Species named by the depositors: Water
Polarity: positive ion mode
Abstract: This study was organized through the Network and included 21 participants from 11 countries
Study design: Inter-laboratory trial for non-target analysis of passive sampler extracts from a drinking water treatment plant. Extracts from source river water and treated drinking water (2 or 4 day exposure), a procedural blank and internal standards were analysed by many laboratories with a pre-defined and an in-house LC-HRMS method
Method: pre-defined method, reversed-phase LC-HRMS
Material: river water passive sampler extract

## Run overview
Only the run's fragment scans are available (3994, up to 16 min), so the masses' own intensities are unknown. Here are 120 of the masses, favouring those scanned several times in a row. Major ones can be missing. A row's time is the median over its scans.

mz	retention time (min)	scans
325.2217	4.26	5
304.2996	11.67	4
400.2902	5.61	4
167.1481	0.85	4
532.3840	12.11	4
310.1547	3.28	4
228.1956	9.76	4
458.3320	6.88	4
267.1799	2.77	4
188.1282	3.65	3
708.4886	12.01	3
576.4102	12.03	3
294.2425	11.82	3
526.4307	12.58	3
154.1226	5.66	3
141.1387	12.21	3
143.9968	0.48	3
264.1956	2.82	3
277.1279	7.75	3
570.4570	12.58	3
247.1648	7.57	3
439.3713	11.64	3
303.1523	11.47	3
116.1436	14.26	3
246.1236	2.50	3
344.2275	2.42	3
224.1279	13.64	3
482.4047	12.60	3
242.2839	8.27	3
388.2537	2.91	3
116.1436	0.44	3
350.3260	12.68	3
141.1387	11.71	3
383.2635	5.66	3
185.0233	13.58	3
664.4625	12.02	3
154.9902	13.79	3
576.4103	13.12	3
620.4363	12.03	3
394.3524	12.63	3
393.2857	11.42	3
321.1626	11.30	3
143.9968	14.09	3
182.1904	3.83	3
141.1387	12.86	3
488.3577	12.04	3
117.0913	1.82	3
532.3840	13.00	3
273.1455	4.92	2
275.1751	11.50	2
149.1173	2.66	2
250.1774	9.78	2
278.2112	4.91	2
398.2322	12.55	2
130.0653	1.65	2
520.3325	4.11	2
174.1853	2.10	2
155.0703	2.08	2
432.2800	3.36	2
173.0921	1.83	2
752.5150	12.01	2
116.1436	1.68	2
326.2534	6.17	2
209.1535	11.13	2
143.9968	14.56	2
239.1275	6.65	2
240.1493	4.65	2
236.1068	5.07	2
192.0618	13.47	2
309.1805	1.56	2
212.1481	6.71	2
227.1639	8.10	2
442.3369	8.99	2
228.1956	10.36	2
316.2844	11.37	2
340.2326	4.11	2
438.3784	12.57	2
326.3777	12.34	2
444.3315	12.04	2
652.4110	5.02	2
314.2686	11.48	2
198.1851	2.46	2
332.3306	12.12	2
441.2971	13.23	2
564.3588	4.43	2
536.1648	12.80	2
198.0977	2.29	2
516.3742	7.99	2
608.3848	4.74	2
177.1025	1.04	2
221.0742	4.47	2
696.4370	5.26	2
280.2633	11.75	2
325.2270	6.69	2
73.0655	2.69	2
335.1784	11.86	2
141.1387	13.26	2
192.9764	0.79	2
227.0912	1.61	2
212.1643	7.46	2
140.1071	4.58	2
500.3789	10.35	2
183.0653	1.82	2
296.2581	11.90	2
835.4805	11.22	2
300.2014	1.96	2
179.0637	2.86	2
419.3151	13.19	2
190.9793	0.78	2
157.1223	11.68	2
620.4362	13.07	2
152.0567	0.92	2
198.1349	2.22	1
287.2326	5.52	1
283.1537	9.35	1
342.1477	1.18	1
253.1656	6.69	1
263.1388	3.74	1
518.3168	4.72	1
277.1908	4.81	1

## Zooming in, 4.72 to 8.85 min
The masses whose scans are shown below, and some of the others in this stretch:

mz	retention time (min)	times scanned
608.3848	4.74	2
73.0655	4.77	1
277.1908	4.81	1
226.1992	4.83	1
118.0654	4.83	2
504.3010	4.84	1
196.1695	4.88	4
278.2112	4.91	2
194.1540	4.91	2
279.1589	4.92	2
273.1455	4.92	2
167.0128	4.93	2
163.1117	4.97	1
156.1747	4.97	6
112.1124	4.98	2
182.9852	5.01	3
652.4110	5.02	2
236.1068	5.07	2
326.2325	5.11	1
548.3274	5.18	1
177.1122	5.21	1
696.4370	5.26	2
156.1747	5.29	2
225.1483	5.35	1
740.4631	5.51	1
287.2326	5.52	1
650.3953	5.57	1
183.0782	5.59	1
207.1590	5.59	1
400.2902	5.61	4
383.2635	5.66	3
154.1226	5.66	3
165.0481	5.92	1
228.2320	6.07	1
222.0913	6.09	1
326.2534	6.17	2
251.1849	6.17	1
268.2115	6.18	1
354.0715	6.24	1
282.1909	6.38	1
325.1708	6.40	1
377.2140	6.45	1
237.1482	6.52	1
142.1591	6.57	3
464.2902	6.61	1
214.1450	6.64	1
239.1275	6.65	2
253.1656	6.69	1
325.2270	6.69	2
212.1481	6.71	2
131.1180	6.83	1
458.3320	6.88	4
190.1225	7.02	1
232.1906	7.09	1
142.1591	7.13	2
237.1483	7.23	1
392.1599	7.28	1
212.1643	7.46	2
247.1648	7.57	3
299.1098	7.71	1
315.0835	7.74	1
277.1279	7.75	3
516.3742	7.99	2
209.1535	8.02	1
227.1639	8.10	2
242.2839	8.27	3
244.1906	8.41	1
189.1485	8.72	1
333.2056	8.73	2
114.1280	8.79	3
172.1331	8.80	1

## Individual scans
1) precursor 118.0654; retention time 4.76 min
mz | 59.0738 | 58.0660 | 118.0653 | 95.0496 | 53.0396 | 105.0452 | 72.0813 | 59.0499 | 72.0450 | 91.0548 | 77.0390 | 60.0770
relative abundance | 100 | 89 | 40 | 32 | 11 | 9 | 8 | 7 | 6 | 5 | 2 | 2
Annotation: Ion formula C8H8N+; adduct and structure open.

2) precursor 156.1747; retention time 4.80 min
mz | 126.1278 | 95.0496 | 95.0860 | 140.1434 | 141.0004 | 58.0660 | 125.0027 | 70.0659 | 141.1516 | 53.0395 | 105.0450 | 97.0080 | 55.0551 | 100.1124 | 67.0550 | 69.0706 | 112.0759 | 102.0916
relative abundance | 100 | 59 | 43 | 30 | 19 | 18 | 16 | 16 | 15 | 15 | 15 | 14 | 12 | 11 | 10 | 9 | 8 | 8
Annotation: Ion formula C10H22N+; adduct and structure open.
Assigned peaks: 53.0395 C4H5+; 55.0551 C4H7+; 58.0660 C3H8N+ loss of C7H14; 67.0550 C5H7+; 69.0706 C5H9+ loss of C5H13N; 70.0659 C4H8N+ loss of C6H14; 100.1124 C6H14N+ loss of C4H8; 126.1278 C8H16N+ loss of C2H6; 140.1434 C9H18N+ loss of CH4

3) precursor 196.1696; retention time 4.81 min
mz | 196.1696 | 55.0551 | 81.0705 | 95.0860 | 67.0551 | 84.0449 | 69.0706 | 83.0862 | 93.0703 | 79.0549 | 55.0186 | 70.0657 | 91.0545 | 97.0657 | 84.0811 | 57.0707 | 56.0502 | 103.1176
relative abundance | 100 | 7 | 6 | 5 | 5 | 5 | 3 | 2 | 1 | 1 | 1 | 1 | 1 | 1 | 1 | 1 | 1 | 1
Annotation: Likely formula C12H21NO ([M+H]+, ion C12H22NO+).
Ranked candidates for C12H21NO [M+H]+: 5-[(E)-oct-1-enyl]pyrrolidin-2-one, CCCCCCC=CC1CCC(=O)N1, p=17%; none of these, p=83%
Assigned peaks: 55.0186 C3H3O+; 55.0551 C4H7+; 56.0502 C3H6N+; 57.0707 C4H9+; 67.0551 C5H7+; 69.0706 C5H9+; 70.0657 C4H8N+; 79.0549 C6H7+; 81.0705 C6H9+; 83.0862 C6H11+; 84.0449 C4H6NO+; 84.0811 C5H10N+; 91.0545 C7H7+; 93.0703 C7H9+; 95.0860 C7H11+; 97.0657 C6H9O+ loss of C6H13N; 196.1696 precursor

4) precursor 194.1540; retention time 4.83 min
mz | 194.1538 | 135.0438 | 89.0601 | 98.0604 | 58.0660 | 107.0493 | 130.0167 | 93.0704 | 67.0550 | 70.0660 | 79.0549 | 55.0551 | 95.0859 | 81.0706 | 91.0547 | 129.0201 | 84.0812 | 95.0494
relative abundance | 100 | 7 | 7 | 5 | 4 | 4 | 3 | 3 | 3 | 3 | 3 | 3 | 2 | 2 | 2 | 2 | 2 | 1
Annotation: Ion formula probably C12H20NO+. Another ion of the same compound would help confirm this.
Assigned peaks: 55.0551 C4H7+; 58.0660 C3H8N+; 67.0550 C5H7+; 70.0660 C4H8N+; 79.0549 C6H7+; 81.0706 C6H9+; 84.0812 C5H10N+; 91.0547 C7H7+; 93.0704 C7H9+; 95.0494 C6H7O+ loss of C6H13N; 95.0859 C7H11+ loss of C5H9NO; 98.0604 C5H8NO+ loss of C7H12; 107.0493 C7H7O+ loss of C5H13N; 194.1538 precursor

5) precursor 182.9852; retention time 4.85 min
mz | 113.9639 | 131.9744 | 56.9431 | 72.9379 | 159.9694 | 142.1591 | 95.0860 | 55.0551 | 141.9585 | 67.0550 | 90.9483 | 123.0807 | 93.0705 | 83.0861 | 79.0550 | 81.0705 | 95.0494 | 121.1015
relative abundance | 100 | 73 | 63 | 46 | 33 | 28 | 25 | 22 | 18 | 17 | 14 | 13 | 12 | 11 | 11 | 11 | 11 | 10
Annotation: No confident match or formula.

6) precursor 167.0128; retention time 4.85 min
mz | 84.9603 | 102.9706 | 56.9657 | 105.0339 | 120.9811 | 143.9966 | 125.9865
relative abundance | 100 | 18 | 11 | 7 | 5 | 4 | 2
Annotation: Likely inorganic or metal-containing ion.

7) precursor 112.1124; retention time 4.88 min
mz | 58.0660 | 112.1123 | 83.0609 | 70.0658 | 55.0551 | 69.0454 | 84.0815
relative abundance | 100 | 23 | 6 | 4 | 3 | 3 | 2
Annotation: Ion formula C7H14N+; adduct and structure open.
Ranked candidates for C7H14N [M]+: 1,1-dimethyl-3,6-dihydro-2H-pyridin-1-ium, C[N+]1(C)CC=CCC1, p=41%; C=CC1CC[N+]1(C)C (in silico), p=3%; none of these, p=56%
Assigned peaks: 58.0660 C3H8N+ loss of C4H6; 70.0658 C4H8N+ loss of C3H6; 112.1123 precursor

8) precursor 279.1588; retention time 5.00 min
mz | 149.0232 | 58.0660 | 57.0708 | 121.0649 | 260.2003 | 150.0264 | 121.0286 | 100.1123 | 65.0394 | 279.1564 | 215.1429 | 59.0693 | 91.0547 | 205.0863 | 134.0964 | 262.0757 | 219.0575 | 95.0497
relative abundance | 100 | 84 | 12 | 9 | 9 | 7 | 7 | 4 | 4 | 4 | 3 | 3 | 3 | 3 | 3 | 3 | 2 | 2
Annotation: Likely formula C16H22O4 ([M+H]+, ion C16H23O4+). Class: Benzene and substituted derivatives.
Ranked candidates for C16H22O4 [M+H]+: Dibutyl phthalate, CCCCOC(=O)c1ccccc1C(=O)OCCCC, p=29%; Diisobutyl phthalate, CC(C)COC(=O)c1ccccc1C(=O)OCC(C)C, p=15%; Octyl hydrogen phthalate, CCCCCCCCOC(=O)c1ccccc1C(=O)O, p=4%; MEHP, CCCCC(CC)COC(=O)c1ccccc1C(=O)O, p=3%; none of these, p=49%
Assigned peaks: 57.0708 C4H9+; 65.0394 C5H5+; 121.0286 C7H5O2+; 121.0649 C8H9O+; 149.0232 C8H5O3+; 279.1564 precursor

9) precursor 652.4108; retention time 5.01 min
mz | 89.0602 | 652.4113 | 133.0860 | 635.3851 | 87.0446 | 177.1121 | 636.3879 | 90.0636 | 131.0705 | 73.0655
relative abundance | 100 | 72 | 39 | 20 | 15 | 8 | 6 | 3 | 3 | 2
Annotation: C28H58O15, [M+NH4]+: HO-PEG14-OH or an isomer (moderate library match). OCCOCCOCCOCCOCCOCCOCCOCCOCCOCCOCCOCCOCCOCCO.
Assigned peaks: 73.0655 C4H9O+; 87.0446 C4H7O2+; 89.0602 C4H9O2+; 131.0705 C6H11O3+; 133.0860 C6H13O3+; 177.1121 C8H17O4+; 635.3851 C28H59O15+ loss of NH3; 652.4113 precursor

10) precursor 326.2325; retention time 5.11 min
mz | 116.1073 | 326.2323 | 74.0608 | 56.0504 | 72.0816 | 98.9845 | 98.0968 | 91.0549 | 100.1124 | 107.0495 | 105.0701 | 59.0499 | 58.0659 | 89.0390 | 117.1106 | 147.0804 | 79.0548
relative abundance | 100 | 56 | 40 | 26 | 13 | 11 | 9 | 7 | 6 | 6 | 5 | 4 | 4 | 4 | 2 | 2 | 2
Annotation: Level 2: Bisoprolol | C18H31NO4 | [M+H]+ | CC(C)NCC(O)COc1ccc(COCCOC(C)C)cc1.
Assigned peaks: 56.0504 C3H6N+; 58.0659 C3H8N+; 72.0816 C4H10N+ (*CNC(C)C); 74.0608 C3H8NO+; 89.0390 C7H5+; 91.0549 C7H7+ benzyl/tropylium; 98.0968 C6H12N+; 105.0701 C8H9+; 107.0495 C7H7O+ hydroxybenzyl; 116.1073 C6H14NO+ (*CC(O)CNC(C)C); 147.0804 C10H11O+; 326.2323 precursor

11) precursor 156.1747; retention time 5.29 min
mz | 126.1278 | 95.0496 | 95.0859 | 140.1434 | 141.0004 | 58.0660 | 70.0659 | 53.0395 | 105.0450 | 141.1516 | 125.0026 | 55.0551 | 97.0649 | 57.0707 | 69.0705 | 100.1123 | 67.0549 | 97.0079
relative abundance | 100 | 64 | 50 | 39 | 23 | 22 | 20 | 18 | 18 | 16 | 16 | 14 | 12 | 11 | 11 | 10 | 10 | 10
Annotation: Ion formula C10H22N+; adduct and structure open.
Assigned peaks: 53.0395 C4H5+; 55.0551 C4H7+; 57.0707 C4H9+ loss of C6H13N; 58.0660 C3H8N+ loss of C7H14; 67.0549 C5H7+; 69.0705 C5H9+ loss of C5H13N; 70.0659 C4H8N+ loss of C6H14; 100.1123 C6H14N+ loss of C4H8; 126.1278 C8H16N+ loss of C2H6; 140.1434 C9H18N+ loss of CH4

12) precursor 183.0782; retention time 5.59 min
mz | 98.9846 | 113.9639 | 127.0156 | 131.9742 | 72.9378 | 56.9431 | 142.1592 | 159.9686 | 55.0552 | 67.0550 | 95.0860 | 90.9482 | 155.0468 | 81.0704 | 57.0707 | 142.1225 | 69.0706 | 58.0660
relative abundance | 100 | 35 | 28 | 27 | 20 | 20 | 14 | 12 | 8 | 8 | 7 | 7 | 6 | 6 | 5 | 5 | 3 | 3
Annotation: Triethyl phosphate, CCOP(=O)(OCC)OCC; C6H15O4P, [M+H]+. No standard was run. Class: Organic phosphoric acids and derivatives.
Ranked candidates for C6H15O4P [M+H]+: Triethyl phosphate, CCOP(=O)(OCC)OCC, p=92%; none of these, p=8%
Assigned peaks: 55.0552 C4H7+; 57.0707 C4H9+; 67.0550 C5H7+; 81.0704 C6H9+; 98.9846 H4O4P+ loss of C6H12; 127.0156 C2H8O4P+ loss of C4H8; 155.0468 C4H12O4P+ loss of C2H4

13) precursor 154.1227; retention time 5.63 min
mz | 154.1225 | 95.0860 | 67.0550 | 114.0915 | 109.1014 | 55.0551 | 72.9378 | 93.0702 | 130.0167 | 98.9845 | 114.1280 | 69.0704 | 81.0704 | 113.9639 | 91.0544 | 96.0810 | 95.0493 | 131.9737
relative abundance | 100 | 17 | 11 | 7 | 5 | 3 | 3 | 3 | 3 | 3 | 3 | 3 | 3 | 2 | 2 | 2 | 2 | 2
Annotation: Ion formula C9H16NO+; adduct and structure open.
Assigned peaks: 55.0551 C4H7+ loss of C5H9NO; 67.0550 C5H7+ loss of C4H9NO; 69.0704 C5H9+ loss of C4H7NO; 81.0704 C6H9+ loss of C3H7NO; 91.0544 C7H7+; 93.0702 C7H9+ loss of C2H7NO; 95.0493 C6H7O+ loss of C3H9N; 95.0860 C7H11+ loss of C2H5NO; 96.0810 C6H10N+ loss of C3H6O; 109.1014 C8H13+ loss of CH3NO; 114.0915 C6H12NO+ loss of C3H4; 154.1225 precursor

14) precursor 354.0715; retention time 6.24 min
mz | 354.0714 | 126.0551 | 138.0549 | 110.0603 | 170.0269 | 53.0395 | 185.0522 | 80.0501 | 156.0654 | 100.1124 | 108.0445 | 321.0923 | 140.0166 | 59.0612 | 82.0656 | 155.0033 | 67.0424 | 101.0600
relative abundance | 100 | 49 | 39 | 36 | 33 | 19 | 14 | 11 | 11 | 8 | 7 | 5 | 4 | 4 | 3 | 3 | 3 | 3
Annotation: [M+H]+ of C15H13F2N3O3S. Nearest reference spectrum 4'-O-Demethyl pantoprazole sulfide, COc1c(CSc2nc3ccc(OC(F)F)cc3[nH]2)[nH]ccc1=O; the fit is partial, so an isomer is as likely.
Assigned peaks: 53.0395 C4H5+; 82.0656 C5H8N+; 108.0445 C6H6NO+; 110.0603 C6H8NO+; 126.0551 C6H8NO2+; 138.0549 C7H8NO2+; 170.0269 C7H8NO2S+; 321.0923 C15H13F2N3O3+•; 354.0714 precursor

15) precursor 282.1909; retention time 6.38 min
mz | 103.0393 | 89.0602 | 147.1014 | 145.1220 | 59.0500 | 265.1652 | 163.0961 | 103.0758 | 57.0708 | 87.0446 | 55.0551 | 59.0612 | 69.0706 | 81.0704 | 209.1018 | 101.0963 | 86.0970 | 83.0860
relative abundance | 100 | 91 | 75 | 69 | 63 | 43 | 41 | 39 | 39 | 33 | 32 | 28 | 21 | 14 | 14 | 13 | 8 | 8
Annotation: Likely formula C12H24O6 ([M+NH4]+, ion C12H28NO6+).
Ranked candidates for C12H24O6 [M+NH4]+: 2-[2-[2-(2-butoxyethoxy)ethoxy]ethoxy]acetic acid, CCCCOCCOCCOCCOCC(=O)O, p=51%; none of these, p=49%
Assigned peaks: 55.0551 C4H7+; 57.0708 C4H9+; 59.0500 C3H7O+; 69.0706 C5H9+; 81.0704 C6H9+; 83.0860 C6H11+; 87.0446 C4H7O2+; 89.0602 C4H9O2+; 101.0963 C6H13O+; 103.0393 C4H7O3+; 103.0758 C5H11O2+; 145.1220 C8H17O2+; 147.1014 C7H15O3+; 163.0961 C7H15O4+; 209.1018 C8H17O6+ loss of C4H11N; 265.1652 C12H25O6+ loss of NH3

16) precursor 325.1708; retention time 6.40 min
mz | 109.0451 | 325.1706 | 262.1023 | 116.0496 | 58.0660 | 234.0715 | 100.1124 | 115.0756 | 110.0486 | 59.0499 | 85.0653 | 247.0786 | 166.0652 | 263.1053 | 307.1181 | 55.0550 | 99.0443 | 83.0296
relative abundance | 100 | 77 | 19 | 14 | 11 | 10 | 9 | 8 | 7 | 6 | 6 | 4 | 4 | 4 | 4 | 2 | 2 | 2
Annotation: Citalopram, CN(C)CCCC1(c2ccc(F)cc2)OCc2cc(C#N)ccc21; C20H21FN2O, [M+H]+. No standard was run.
Ranked candidates for C20H21FN2O [M+H]+: Citalopram, CN(C)CCCC1(c2ccc(F)cc2)OCc2cc(C#N)ccc21, p=94%; none of these, p=6%
Assigned peaks: 58.0660 C3H8N+ dimethyliminium; 59.0499 C3H7O+; 85.0653 C5H9O+; 100.1124 C6H14N+; 109.0451 C7H6F+ fluorobenzyl; 116.0496 C8H6N+; 166.0652 C12H8N+; 262.1023 C18H13FN+; 325.1706 precursor

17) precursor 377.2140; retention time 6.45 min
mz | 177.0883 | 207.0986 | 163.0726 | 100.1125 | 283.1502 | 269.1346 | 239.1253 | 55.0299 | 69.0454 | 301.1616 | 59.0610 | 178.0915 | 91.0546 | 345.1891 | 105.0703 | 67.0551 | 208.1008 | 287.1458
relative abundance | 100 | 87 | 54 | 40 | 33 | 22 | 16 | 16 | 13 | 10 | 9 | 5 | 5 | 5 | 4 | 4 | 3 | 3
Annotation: COCN(CO)c1nc(N(COC)COC)nc(N(COC)COC)n1; C14H28N6O6, [M+H]+. No standard was run.
Ranked candidates for C14H28N6O6 [M+H]+: COCN(CO)c1nc(N(COC)COC)nc(N(COC)COC)n1, p=92%; none of these, p=8%
Assigned peaks: 55.0299 C2H3N2+; 59.0610 C2H7N2+; 69.0454 C3H5N2+; 91.0546 C7H7+; 100.1125 C6H14N+; 105.0703 C8H9+; 301.1616 C11H21N6O4+ loss of C3H8O2; 345.1891 C13H25N6O5+ loss of CH4O

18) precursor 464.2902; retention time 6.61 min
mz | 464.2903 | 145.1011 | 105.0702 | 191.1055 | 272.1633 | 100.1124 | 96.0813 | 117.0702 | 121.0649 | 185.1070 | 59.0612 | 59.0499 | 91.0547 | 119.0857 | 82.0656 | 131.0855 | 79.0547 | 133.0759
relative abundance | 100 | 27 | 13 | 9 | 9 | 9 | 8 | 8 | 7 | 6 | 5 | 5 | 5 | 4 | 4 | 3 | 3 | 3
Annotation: [M+H]+ of C28H37N3O3. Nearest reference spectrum Bilastine, CCOCCn1c(C2CCN(CCc3ccc(C(C)(C)C(=O)O)cc3)CC2)nc2ccccc21; the fit is partial, so an isomer is as likely.
Assigned peaks: 82.0656 C5H8N+; 91.0547 C7H7+; 96.0813 C6H10N+; 105.0702 C8H9+; 117.0702 C9H9+; 119.0857 C9H11+; 121.0649 C8H9O+; 131.0855 C10H11+; 133.0759 C8H9N2+; 145.1011 C11H13+; 185.1070 C12H13N2+; 191.1055 C10H13N3O+•; 464.2903 precursor

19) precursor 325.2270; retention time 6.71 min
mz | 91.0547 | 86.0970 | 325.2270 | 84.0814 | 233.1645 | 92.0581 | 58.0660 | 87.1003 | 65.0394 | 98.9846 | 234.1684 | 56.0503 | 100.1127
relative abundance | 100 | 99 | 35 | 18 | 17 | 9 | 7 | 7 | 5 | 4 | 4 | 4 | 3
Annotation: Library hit: Denatonium; C21H29N2O; [M]+; CC[N+](CC)(CC(=O)Nc1c(C)cccc1C)Cc1ccccc1.
Assigned peaks: 56.0503 C3H6N+; 58.0660 C3H8N+; 84.0814 C5H10N+; 86.0970 C5H12N+; 91.0547 C7H7+ benzyl/tropylium; 233.1645 C14H21N2O+ loss of C7H8; 325.2270 precursor

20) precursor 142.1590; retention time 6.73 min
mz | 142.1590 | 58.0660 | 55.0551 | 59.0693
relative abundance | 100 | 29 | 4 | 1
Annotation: Ion formula C9H20N+; adduct and structure open.
Assigned peaks: 55.0551 C4H7+ loss of C5H13N; 58.0660 C3H8N+ loss of C6H12; 142.1590 precursor

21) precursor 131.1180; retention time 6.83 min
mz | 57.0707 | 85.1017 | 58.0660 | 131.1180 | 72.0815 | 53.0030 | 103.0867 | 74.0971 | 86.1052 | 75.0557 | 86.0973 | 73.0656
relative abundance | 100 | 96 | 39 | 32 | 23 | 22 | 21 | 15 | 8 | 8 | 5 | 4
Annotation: Likely formula C6H14N2O ([M+H]+, ion C6H15N2O+).
Ranked candidates for C6H14N2O [M+H]+: N-butyl-N-ethylnitrous amide, CCCCN(CC)N=O, p=31%; none of these, p=69%
Assigned peaks: 53.0030 C3HO+; 57.0707 C4H9+ loss of C2H6N2O; 58.0660 C3H8N+ loss of C3H7NO; 72.0815 C4H10N+ loss of C2H5NO; 74.0971 C4H12N+ loss of C2H3NO; 75.0557 C2H7N2O+ loss of C4H8; 86.0973 C5H12N+ loss of CH3NO; 103.0867 C4H11N2O+ loss of C2H4; 131.1180 precursor

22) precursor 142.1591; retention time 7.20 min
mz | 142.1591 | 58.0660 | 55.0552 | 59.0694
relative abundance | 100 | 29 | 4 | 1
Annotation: Ion formula C9H20N+; adduct and structure open.
Ranked candidates for C9H20N [M]+: 1,1-dimethyl-2-propylpyrrolidin-1-ium, CCCC1CCC[N+]1(C)C, p=16%; 1,1,2,2,3-pentamethylpyrrolidin-1-ium, CC1CC[N+](C)(C)C1(C)C, p=7%; 1,1,3,5-tetramethylpiperidin-1-ium, CC1CC(C)C[N+](C)(C)C1, p=7%; none of these, p=70%
Assigned peaks: 55.0552 C4H7+ loss of C5H13N; 58.0660 C3H8N+ loss of C6H12; 142.1591 precursor

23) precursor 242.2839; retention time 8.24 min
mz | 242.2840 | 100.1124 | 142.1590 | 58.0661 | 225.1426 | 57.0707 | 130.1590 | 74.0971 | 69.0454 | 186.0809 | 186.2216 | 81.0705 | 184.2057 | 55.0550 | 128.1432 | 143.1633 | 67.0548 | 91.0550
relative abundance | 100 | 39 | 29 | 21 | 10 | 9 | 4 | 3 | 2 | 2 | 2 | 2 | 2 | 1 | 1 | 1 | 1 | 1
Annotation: [M]+ of C16H36N; best candidate, uncertain: Tetrabutylammonium, CCCC[N+](CCCC)(CCCC)CCCC. Class: Organonitrogen compounds.
Ranked candidates for C16H36N [M]+: Tetrabutylammonium, CCCC[N+](CCCC)(CCCC)CCCC, p=57%; none of these, p=43%
Assigned peaks: 57.0707 C4H9+; 58.0661 C3H8N+; 74.0971 C4H12N+; 100.1124 C6H14N+; 130.1590 C8H20N+; 142.1590 C9H20N+; 184.2057 C12H26N+ loss of C4H10; 186.2216 C12H28N+ loss of C4H8; 242.2840 precursor

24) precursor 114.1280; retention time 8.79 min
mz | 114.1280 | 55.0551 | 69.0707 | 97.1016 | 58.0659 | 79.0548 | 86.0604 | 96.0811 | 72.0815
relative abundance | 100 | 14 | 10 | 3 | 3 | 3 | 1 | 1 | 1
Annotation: Likely formula C7H15N ([M+H]+, ion C7H16N+).
Ranked candidates for C7H15N [M+H]+: Azocane, C1CCCNCCC1, p=11%; 2,6-Dimethylpiperidine, CC1CCCC(C)N1, p=5%; 2-ethylpiperidine, CCC1CCCCN1, p=5%; 2,4-dimethylpiperidine, CC1CCNC(C)C1, p=4%; none of these, p=75%
Assigned peaks: 55.0551 C4H7+ loss of C3H9N; 58.0659 C3H8N+ loss of C4H8; 69.0707 C5H9+ loss of C2H7N; 72.0815 C4H10N+ loss of C3H6; 97.1016 C7H13+ loss of NH3; 114.1280 precursor

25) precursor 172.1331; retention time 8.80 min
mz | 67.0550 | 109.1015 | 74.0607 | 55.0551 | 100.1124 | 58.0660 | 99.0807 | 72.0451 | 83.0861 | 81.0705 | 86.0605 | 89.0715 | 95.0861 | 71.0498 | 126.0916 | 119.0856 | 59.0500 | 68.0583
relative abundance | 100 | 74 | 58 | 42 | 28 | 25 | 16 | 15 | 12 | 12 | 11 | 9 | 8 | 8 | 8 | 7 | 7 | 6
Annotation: Ion formula C9H18NO2+; adduct and structure open.
Assigned peaks: 55.0551 C4H7+; 59.0500 C3H7O+; 67.0550 C5H7+; 71.0498 C4H7O+; 81.0705 C6H9+ loss of C3H9NO2; 83.0861 C6H11+ loss of C3H7NO2; 95.0861 C7H11+ loss of C2H7NO2; 99.0807 C6H11O+ loss of C3H7NO; 109.1015 C8H13+ loss of CH5NO2; 119.0856 C9H11+ loss of 2 H2O + NH3

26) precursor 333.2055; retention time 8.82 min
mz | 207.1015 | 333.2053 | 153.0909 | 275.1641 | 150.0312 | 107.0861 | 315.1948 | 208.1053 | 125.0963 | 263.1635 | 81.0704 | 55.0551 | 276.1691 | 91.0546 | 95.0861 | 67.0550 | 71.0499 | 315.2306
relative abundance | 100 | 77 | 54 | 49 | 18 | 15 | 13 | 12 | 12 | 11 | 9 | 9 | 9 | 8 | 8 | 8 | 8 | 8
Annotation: Ion formula C20H29O4+; adduct and structure open.
Assigned peaks: 55.0551 C4H7+; 67.0550 C5H7+; 71.0499 C4H7O+; 81.0704 C6H9+; 91.0546 C7H7+; 95.0861 C7H11+; 107.0861 C8H11+; 125.0963 C8H13O+; 150.0312 C8H6O3+•; 153.0909 C9H13O2+; 207.1015 C12H15O3+; 275.1641 C17H23O3+ loss of C3H6O; 333.2053 precursor

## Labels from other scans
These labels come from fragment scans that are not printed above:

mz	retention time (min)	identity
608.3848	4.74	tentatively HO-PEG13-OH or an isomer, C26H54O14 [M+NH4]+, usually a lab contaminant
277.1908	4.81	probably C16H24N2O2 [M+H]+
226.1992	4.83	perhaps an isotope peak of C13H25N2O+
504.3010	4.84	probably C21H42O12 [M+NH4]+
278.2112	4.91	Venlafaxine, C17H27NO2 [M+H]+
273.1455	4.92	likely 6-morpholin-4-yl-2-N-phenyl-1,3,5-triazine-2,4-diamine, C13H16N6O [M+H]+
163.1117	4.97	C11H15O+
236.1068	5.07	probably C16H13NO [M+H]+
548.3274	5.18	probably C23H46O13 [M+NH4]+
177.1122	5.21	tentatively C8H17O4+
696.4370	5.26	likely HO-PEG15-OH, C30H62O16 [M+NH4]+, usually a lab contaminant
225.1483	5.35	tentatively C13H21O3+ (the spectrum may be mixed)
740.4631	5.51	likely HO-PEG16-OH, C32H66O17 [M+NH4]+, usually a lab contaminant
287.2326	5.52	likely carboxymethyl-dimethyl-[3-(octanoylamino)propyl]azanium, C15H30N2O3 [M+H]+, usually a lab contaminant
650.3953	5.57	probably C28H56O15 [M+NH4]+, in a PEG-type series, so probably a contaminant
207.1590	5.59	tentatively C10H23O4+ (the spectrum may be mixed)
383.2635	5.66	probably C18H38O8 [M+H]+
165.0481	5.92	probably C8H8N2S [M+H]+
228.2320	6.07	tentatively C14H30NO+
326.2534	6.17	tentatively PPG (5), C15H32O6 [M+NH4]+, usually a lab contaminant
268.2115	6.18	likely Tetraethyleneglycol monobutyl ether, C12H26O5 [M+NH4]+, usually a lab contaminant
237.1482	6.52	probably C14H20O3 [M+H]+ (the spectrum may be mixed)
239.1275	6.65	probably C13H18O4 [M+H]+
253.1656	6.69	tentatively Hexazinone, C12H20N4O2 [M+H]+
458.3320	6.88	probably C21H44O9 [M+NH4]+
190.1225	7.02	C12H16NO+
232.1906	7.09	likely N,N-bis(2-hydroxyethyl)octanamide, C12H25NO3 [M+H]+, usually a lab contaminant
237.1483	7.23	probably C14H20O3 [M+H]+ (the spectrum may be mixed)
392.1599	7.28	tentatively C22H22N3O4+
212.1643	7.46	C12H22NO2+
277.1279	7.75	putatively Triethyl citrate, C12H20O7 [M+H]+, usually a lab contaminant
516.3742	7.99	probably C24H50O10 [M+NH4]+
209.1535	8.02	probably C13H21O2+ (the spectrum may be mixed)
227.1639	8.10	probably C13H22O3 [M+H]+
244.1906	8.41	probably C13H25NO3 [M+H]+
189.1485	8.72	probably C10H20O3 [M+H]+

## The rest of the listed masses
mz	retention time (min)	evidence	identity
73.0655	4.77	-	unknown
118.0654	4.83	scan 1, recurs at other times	probably C8H8N+ (perhaps background, or a peak's tail)
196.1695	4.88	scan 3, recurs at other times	probably C12H21NO [M+H]+ (perhaps background, or a peak's tail)
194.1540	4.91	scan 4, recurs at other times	tentatively C12H20NO+ (perhaps background, or a peak's tail)
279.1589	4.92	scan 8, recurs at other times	probably C16H22O4 [M+H]+ (perhaps background, or a peak's tail)
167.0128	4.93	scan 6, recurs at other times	probably an inorganic or metal-containing ion (perhaps background, or a peak's tail)
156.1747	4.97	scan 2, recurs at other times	C10H22N+ (perhaps background, or a peak's tail)
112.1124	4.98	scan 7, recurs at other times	C7H14N+ (perhaps background, or a peak's tail)
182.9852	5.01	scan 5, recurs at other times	unknown (perhaps background, or a peak's tail)
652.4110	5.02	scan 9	tentatively HO-PEG14-OH or an isomer, C28H58O15 [M+NH4]+, usually a lab contaminant
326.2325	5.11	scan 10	putatively Bisoprolol, C18H31NO4 [M+H]+
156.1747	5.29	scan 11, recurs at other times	C10H22N+ (perhaps background, or a peak's tail)
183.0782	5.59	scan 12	Triethyl phosphate, C6H15O4P [M+H]+, usually a lab contaminant
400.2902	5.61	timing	probably [M+NH4]+ of the molecule that gives 383.2635 (C18H38O8)
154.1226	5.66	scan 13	C9H16NO+
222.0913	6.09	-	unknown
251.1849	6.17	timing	probably [M+H]+ of the molecule that gives 268.2115 (likely Tetraethyleneglycol monobutyl ether), usually a lab contaminant
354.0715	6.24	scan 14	tentatively 4'-O-Demethyl pantoprazole sulfide or an isomer, C15H13F2N3O3S [M+H]+
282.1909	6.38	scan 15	probably C12H24O6 [M+NH4]+
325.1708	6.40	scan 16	Citalopram, C20H21FN2O [M+H]+
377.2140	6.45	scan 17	COCN(CO)c1nc(N(COC)COC)nc(N(COC)COC)n1, C14H28N6O6 [M+H]+, usually a lab contaminant
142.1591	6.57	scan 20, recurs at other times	C9H20N+ (perhaps background, or a peak's tail)
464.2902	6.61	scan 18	tentatively Bilastine or an isomer, C28H37N3O3 [M+H]+
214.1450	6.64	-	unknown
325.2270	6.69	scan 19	putatively Denatonium, C21H29N2O [M]+, usually a lab contaminant
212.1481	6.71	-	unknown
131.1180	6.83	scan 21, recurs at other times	probably C6H14N2O [M+H]+ (perhaps background, or a peak's tail)
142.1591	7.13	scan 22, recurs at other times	C9H20N+ (perhaps background, or a peak's tail)
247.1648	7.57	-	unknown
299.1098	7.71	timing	probably [M+Na]+ of the molecule that gives 277.1279 (putatively Triethyl citrate), usually a lab contaminant
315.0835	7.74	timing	probably [M+K]+ of the molecule that gives 277.1279 (putatively Triethyl citrate), usually a lab contaminant
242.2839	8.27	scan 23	tentatively Tetrabutylammonium, C16H36N [M]+, usually a lab contaminant
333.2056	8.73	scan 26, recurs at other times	C20H29O4+ (perhaps background, or a peak's tail)
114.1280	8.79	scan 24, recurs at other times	probably C7H15N [M+H]+ (perhaps background, or a peak's tail)
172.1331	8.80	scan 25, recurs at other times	C9H18NO2+ (perhaps background, or a peak's tail)

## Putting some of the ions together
- At 5.66 min, 2 masses probably come from one molecule, C18H38O8: 383.2635 [M+H]+ and 400.2902 [M+NH4]+.
- At 6.18 min, 2 masses probably come from one molecule, likely Tetraethyleneglycol monobutyl ether (C12H26O5), usually a lab contaminant: 268.2115 [M+NH4]+ and 251.1849 [M+H]+.
- At 7.75 min, 3 masses probably come from one molecule, putatively Triethyl citrate (C12H20O7), usually a lab contaminant: 277.1279 [M+H]+, 299.1098 [M+Na]+ and 315.0835 [M+K]+.